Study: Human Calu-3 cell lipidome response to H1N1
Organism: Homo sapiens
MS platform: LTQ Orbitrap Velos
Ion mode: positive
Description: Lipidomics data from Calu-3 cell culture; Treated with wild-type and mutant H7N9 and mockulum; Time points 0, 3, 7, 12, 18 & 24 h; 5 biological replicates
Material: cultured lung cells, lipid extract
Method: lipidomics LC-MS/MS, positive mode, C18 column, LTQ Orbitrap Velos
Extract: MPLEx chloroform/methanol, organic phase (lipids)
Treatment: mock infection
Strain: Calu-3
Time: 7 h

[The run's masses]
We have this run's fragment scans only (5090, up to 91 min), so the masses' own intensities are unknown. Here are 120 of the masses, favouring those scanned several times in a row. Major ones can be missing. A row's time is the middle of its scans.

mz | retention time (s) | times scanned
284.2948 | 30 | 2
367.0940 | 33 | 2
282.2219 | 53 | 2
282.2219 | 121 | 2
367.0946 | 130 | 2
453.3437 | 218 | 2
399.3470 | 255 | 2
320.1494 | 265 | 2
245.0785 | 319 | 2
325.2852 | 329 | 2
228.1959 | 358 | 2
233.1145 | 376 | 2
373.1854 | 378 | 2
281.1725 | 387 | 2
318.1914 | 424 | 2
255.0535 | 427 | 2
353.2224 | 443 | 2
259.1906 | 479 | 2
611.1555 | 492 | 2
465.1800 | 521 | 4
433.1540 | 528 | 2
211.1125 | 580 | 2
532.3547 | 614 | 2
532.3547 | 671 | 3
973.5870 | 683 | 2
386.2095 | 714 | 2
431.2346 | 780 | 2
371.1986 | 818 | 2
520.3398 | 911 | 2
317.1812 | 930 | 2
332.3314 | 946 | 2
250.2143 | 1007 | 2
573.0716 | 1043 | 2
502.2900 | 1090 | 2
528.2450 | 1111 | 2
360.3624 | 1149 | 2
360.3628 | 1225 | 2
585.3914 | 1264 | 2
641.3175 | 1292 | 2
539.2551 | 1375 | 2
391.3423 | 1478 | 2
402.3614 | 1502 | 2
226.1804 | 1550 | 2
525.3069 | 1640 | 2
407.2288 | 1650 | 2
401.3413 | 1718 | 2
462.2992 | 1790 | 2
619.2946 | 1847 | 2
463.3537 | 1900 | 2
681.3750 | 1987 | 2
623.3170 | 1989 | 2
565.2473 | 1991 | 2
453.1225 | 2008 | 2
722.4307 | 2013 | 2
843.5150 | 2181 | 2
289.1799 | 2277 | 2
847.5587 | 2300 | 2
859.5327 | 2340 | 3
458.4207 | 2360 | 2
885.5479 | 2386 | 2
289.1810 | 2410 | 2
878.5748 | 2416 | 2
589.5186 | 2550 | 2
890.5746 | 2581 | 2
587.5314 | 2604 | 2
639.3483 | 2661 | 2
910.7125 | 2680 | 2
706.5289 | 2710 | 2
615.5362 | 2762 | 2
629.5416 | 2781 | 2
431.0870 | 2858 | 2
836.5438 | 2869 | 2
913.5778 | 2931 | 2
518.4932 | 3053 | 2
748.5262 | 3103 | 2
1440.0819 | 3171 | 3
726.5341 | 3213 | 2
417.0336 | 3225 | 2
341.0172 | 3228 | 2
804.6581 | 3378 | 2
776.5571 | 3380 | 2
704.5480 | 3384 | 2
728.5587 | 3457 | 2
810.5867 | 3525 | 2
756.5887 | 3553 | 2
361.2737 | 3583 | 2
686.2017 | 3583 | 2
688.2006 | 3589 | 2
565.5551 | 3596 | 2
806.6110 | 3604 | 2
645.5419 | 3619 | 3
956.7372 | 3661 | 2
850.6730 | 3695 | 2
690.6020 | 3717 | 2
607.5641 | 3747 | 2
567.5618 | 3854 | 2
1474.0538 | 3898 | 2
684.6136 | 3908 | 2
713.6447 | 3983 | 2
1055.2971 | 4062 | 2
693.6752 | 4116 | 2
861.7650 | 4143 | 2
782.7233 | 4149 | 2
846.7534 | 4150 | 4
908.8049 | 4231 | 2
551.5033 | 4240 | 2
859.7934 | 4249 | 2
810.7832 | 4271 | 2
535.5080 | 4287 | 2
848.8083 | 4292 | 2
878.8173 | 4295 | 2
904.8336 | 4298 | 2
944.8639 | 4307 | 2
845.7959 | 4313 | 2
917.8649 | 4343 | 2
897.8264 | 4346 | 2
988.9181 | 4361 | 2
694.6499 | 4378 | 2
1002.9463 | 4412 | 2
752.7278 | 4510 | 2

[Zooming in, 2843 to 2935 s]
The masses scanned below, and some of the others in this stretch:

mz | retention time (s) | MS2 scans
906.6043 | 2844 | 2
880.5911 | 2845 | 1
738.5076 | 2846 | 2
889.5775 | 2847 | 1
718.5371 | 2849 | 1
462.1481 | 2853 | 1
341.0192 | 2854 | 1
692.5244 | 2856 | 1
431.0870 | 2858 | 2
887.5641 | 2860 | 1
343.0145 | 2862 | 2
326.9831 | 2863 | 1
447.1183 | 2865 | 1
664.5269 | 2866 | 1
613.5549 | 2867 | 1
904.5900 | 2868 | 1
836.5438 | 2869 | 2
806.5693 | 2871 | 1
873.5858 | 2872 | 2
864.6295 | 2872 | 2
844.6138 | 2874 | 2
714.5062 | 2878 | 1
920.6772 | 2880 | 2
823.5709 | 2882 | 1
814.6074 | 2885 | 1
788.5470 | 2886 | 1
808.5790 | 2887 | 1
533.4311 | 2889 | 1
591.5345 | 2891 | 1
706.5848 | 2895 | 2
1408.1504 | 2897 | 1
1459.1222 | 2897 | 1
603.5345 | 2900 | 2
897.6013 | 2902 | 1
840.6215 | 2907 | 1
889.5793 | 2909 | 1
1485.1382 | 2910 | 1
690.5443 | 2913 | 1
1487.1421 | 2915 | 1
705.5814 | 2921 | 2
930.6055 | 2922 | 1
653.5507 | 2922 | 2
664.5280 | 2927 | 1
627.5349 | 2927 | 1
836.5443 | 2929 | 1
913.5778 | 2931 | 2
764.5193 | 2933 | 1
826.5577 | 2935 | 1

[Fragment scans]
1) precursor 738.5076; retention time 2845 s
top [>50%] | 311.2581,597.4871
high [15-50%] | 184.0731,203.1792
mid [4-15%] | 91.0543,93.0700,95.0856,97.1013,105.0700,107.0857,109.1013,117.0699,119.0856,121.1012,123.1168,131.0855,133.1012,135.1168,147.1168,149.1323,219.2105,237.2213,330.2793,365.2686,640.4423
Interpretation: Ion formula C41H73NO8P+; adduct and structure open. (p = 1.00). Class: Glycerophospholipids.
Assigned peaks:
  91.0543 = C7H7+
  93.0700 = C7H9+
  95.0856 = C7H11+
  97.1013 = C7H13+
  105.0700 = C8H9+
  107.0857 = C8H11+
  109.1013 = C8H13+
  117.0699 = C9H9+
  119.0856 = C9H11+
  121.1012 = C9H13+
  123.1168 = C9H15+
  131.0855 = C10H11+
  133.1012 = C10H13+
  135.1168 = C10H15+
  147.1168 = C11H15+
  149.1323 = C11H17+
  184.0731 = C5H15NO4P+
  203.1792 = C15H23+
  219.2105 = C16H27+
  237.2213 = C16H29O+
  311.2581 = C19H35O3+
  330.2793 = C22H36NO+
  365.2686 = C22H37O4+
  597.4871 = C39H65O4+ (loss of C2H8NO4P)

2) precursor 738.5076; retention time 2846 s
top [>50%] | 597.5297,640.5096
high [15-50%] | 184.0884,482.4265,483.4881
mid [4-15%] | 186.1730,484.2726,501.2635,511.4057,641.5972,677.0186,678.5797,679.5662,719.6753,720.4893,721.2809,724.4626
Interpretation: Ion formula C41H73NO8P+; adduct and structure open. (p = 0.98). Class: Glycerophospholipids. This scan alone may not settle the call.
Assigned peaks:
  501.2635 = C25H42O8P+
  640.5096 = C37H71NO5P+ (loss of C4H2O3)

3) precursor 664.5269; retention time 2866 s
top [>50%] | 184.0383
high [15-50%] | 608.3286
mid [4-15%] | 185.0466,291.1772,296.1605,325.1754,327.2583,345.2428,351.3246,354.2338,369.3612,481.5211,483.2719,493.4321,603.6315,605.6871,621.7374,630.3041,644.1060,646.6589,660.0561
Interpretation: Tentative composition C36H75NO7P+. This scan alone may not settle the call.

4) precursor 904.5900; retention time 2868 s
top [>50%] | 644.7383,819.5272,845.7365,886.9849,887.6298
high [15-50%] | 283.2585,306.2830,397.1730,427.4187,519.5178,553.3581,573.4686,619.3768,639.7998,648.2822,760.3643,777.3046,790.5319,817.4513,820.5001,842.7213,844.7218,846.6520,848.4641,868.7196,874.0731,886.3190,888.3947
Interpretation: Tentative composition C47H87NO13P+. Another ion of the same compound would help confirm this. Some main peaks are unassigned, so the spectrum may be mixed.

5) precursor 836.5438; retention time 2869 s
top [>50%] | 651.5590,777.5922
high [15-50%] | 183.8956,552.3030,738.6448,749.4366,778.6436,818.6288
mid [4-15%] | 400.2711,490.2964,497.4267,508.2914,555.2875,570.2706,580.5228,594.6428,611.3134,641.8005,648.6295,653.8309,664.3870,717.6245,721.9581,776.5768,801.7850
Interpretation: Tentative composition C46H79NO10P+.

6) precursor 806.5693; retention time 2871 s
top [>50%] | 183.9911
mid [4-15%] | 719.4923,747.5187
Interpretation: Tentative composition C46H81NO8P+. (p = 0.64).
Assigned peaks:
  183.9911 = C7H5O4P+•
  747.5187 = C43H74NO7P+•

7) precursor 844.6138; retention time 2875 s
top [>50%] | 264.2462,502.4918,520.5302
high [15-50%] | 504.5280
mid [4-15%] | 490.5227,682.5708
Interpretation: Ion formula C46H86NO12+; adduct and structure open. This scan alone may not settle the call.

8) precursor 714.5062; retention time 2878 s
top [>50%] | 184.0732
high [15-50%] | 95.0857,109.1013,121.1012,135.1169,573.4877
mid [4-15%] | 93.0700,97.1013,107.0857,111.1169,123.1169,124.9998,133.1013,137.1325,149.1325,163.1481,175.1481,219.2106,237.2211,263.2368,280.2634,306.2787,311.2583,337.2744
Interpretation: Ion formula C39H73NO8P+; adduct and structure open. (p = 0.98). Class: Glycerophospholipids.
Assigned peaks:
  93.0700 = C7H9+
  95.0857 = C7H11+
  97.1013 = C7H13+
  107.0857 = C8H11+
  109.1013 = C8H13+
  111.1169 = C8H15+
  121.1012 = C9H13+
  123.1169 = C9H15+
  124.9998 = C2H6O4P+
  133.1013 = C10H13+
  135.1169 = C10H15+
  137.1325 = C10H17+
  149.1325 = C11H17+
  163.1481 = C12H19+
  175.1481 = C13H19+
  184.0732 = C5H15NO4P+
  219.2106 = C16H27+
  237.2211 = C16H29O+
  263.2368 = C18H31O+
  280.2634 = C18H34NO+
  306.2787 = C20H36NO+
  311.2583 = C19H35O3+
  337.2744 = C21H37O3+
  573.4877 = C37H65O4+ (loss of C2H8NO4P)

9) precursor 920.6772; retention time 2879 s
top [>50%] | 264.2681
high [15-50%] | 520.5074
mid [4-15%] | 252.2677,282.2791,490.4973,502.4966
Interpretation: C48H94N3O13+; most likely C48H90N2O13 as [M+NH4]+. No structure assigned. (p = 0.77).
Possible structures for C48H90N2O13 [M+NH4]+ (probability):
  CCCCCCCCCCCCCC=CC(O)C(COC1OC(CO)C(OC2OC(CO)C(O)C(O)C2NC(C)=O)C(O)C1O)NC(=O)CCCCCCCCCCCCCCC (in silico): 0.09
  CCCCCCCCCCCCCC=CC(O)C(COC1OC(CO)C(OC2OC(CO)C(O)C(O)C2O)C(O)C1NC(C)=O)NC(=O)CCCCCCCCCCCCCCC: 0.03
  not listed: 0.88
Assigned peaks:
  252.2677 = C17H34N+
  264.2681 = C18H34N+
  282.2791 = C18H36NO+
  490.4973 = C33H64NO+
  520.5074 = C34H66NO2+

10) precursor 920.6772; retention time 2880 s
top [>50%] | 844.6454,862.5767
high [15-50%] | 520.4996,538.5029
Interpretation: Tentative composition C48H94N3O13+. This scan alone may not settle the call.

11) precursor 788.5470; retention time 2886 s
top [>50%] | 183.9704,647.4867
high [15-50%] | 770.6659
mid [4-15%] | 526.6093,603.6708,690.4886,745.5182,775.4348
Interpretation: Tentative composition C42H79NO10P+. This scan alone may not settle the call. Some main peaks are unassigned, so the spectrum may be mixed.

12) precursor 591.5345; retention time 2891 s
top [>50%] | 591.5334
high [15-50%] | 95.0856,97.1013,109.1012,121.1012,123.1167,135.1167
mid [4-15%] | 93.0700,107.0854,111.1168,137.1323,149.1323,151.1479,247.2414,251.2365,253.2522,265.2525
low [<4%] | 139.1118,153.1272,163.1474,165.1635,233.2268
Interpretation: C38H71O4+; most likely C38H72O5 as [M+H-H2O]+. No structure assigned. (p = 0.95). Class: Glycerolipids.
Assigned peaks:
  93.0700 = C7H9+
  95.0856 = C7H11+
  97.1013 = C7H13+
  107.0854 = C8H11+
  109.1012 = C8H13+
  111.1168 = C8H15+
  121.1012 = C9H13+
  123.1167 = C9H15+
  135.1167 = C10H15+
  137.1323 = C10H17+
  139.1118 = C9H15O+
  149.1323 = C11H17+
  151.1479 = C11H19+
  153.1272 = C10H17O+
  163.1474 = C12H19+
  165.1635 = C12H21+
  233.2268 = C17H29+
  247.2414 = C18H31+
  251.2365 = C17H31O+
  253.2522 = C17H33O+
  265.2525 = C18H33O+
  591.5334 = C38H71O4+ (precursor)

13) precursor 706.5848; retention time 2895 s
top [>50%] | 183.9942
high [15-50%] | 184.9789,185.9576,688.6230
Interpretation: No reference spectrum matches. Formula candidates: C38H81N3O6P+ 0.28.

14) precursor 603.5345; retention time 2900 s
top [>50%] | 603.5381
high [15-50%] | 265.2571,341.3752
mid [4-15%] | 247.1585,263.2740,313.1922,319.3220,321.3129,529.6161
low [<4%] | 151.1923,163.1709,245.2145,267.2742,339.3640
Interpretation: Ion formula C39H71O4+; adduct and structure open. This scan alone may not settle the call.

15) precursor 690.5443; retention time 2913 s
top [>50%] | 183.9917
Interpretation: Tentative composition C38H77NO7P+. (p = 0.59).
Assigned peaks:
  183.9917 = C7H5O4P+•

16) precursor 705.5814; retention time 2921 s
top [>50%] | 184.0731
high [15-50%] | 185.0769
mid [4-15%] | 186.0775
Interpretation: Tentative composition C39H80N2O6P+. What was isolated is the M+2 isotope of that ion. (p = 0.55)

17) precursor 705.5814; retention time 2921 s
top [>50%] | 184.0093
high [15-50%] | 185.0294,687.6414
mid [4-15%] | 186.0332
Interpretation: Tentative composition C39H80N2O6P+. What was isolated is the M+2 isotope of that ion.

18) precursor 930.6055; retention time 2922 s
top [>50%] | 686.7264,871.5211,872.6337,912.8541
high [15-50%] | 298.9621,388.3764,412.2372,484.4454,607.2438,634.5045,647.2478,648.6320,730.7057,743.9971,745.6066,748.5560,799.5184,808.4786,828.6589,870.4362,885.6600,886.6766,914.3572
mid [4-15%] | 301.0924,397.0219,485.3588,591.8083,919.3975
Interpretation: Tentative composition C49H89NO13P+. Another ion of the same compound would help confirm this.

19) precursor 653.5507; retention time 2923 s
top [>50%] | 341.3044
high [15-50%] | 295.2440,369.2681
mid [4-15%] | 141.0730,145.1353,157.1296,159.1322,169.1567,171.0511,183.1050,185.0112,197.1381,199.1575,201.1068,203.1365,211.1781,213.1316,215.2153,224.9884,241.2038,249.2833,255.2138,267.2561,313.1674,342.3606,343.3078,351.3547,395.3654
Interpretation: Ion formula C43H73O4+; adduct and structure open. (p = 0.96). Class: Glycerolipids. This scan alone may not settle the call.
Assigned peaks:
  341.3044 = C21H41O3+
  395.3654 = C29H47+

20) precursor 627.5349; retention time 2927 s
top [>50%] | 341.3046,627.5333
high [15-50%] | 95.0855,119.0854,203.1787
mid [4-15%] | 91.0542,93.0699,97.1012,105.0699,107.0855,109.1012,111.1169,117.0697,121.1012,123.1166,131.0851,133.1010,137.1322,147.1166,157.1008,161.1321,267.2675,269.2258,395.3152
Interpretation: Tentative composition C41H71O4+.
Assigned peaks:
  91.0542 = C7H7+
  93.0699 = C7H9+
  95.0855 = C7H11+
  97.1012 = C7H13+
  105.0699 = C8H9+
  107.0855 = C8H11+
  109.1012 = C8H13+
  111.1169 = C8H15+
  117.0697 = C9H9+
  119.0854 = C9H11+
  121.1012 = C9H13+
  123.1166 = C9H15+
  131.0851 = C10H11+
  133.1010 = C10H13+
  137.1322 = C10H17+
  147.1166 = C11H15+
  157.1008 = C12H13+
  161.1321 = C12H17+
  203.1787 = C15H23+
  267.2675 = C18H35O+
  269.2258 = C20H29+
  341.3046 = C21H41O3+
  395.3152 = C24H43O4+
  627.5333 = C41H71O4+ (precursor)

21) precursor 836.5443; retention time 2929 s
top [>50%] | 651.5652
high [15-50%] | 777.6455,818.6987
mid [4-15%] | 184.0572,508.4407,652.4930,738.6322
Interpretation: Tentative composition C46H79NO10P+. (p = 0.86) Class: Glycerophospholipids. This scan alone may not settle the call.

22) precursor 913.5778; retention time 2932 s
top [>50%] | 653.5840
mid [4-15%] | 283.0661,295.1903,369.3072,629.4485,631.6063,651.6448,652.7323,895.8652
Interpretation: Tentatively the lipid PI 40:5 (C49H85O13P, [M+H]+). This scan alone may not settle the call. (p = 0.70).
Assigned peaks:
  295.1903 = C17H27O4+
  651.6448 = C46H83O+
  653.5840 = C44H77O3+

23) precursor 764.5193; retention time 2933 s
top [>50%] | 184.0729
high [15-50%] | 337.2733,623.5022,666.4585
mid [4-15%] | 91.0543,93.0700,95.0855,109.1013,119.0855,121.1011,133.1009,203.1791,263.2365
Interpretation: Ion formula C43H75NO8P+; adduct and structure open. (p = 1.00). Class: Glycerophospholipids.
Assigned peaks:
  91.0543 = C7H7+
  93.0700 = C7H9+
  95.0855 = C7H11+
  109.1013 = C8H13+
  119.0855 = C9H11+
  121.1011 = C9H13+
  133.1009 = C10H13+
  184.0729 = C5H15NO4P+
  203.1791 = C15H23+
  263.2365 = C18H31O+
  337.2733 = C21H37O3+
  623.5022 = C41H67O4+ (loss of C2H8NO4P)
  666.4585 = C38H67O7P+•

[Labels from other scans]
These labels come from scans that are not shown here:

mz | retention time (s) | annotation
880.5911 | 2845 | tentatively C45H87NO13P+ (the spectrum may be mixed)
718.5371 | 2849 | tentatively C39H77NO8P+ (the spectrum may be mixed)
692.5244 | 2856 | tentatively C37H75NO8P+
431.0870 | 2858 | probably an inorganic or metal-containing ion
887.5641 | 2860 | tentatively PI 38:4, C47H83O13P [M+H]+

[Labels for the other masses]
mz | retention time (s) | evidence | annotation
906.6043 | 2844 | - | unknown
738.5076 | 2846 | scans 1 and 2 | C41H73NO8P+
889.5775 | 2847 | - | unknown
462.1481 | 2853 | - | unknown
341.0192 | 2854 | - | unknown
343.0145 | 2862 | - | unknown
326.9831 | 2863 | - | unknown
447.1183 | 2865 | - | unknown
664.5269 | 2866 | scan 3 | tentatively C36H75NO7P+
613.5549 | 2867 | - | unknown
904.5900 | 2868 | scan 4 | tentatively C47H87NO13P+ (the spectrum may be mixed)
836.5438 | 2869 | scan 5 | tentatively C46H79NO10P+
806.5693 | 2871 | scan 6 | tentatively C46H81NO8P+
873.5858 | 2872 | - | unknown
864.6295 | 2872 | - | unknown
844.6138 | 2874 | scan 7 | probably C46H86NO12+
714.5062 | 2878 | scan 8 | C39H73NO8P+
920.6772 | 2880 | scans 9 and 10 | probably C48H90N2O13 [M+NH4]+
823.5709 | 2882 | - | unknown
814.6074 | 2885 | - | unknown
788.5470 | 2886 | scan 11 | tentatively C42H79NO10P+ (the spectrum may be mixed)
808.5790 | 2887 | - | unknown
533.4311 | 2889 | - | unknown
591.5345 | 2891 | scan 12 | probably C38H72O5 [M+H-H2O]+
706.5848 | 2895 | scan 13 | unknown
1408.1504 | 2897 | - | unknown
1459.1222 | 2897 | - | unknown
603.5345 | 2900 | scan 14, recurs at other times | probably C39H71O4+ (perhaps background, or a peak's tail)
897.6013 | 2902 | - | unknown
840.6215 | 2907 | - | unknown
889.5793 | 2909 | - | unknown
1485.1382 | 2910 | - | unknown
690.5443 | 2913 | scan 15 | tentatively C38H77NO7P+
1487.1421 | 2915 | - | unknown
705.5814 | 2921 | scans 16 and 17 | perhaps an isotope peak of C39H80N2O6P+
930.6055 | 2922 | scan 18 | tentatively C49H89NO13P+
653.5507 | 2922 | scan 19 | probably C43H73O4+
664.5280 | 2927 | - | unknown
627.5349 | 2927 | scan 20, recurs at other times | tentatively C41H71O4+ (perhaps background, or a peak's tail)
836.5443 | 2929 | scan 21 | tentatively C46H79NO10P+
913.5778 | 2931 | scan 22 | tentatively PI 40:5, C49H85O13P [M+H]+
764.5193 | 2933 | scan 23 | C43H75NO8P+
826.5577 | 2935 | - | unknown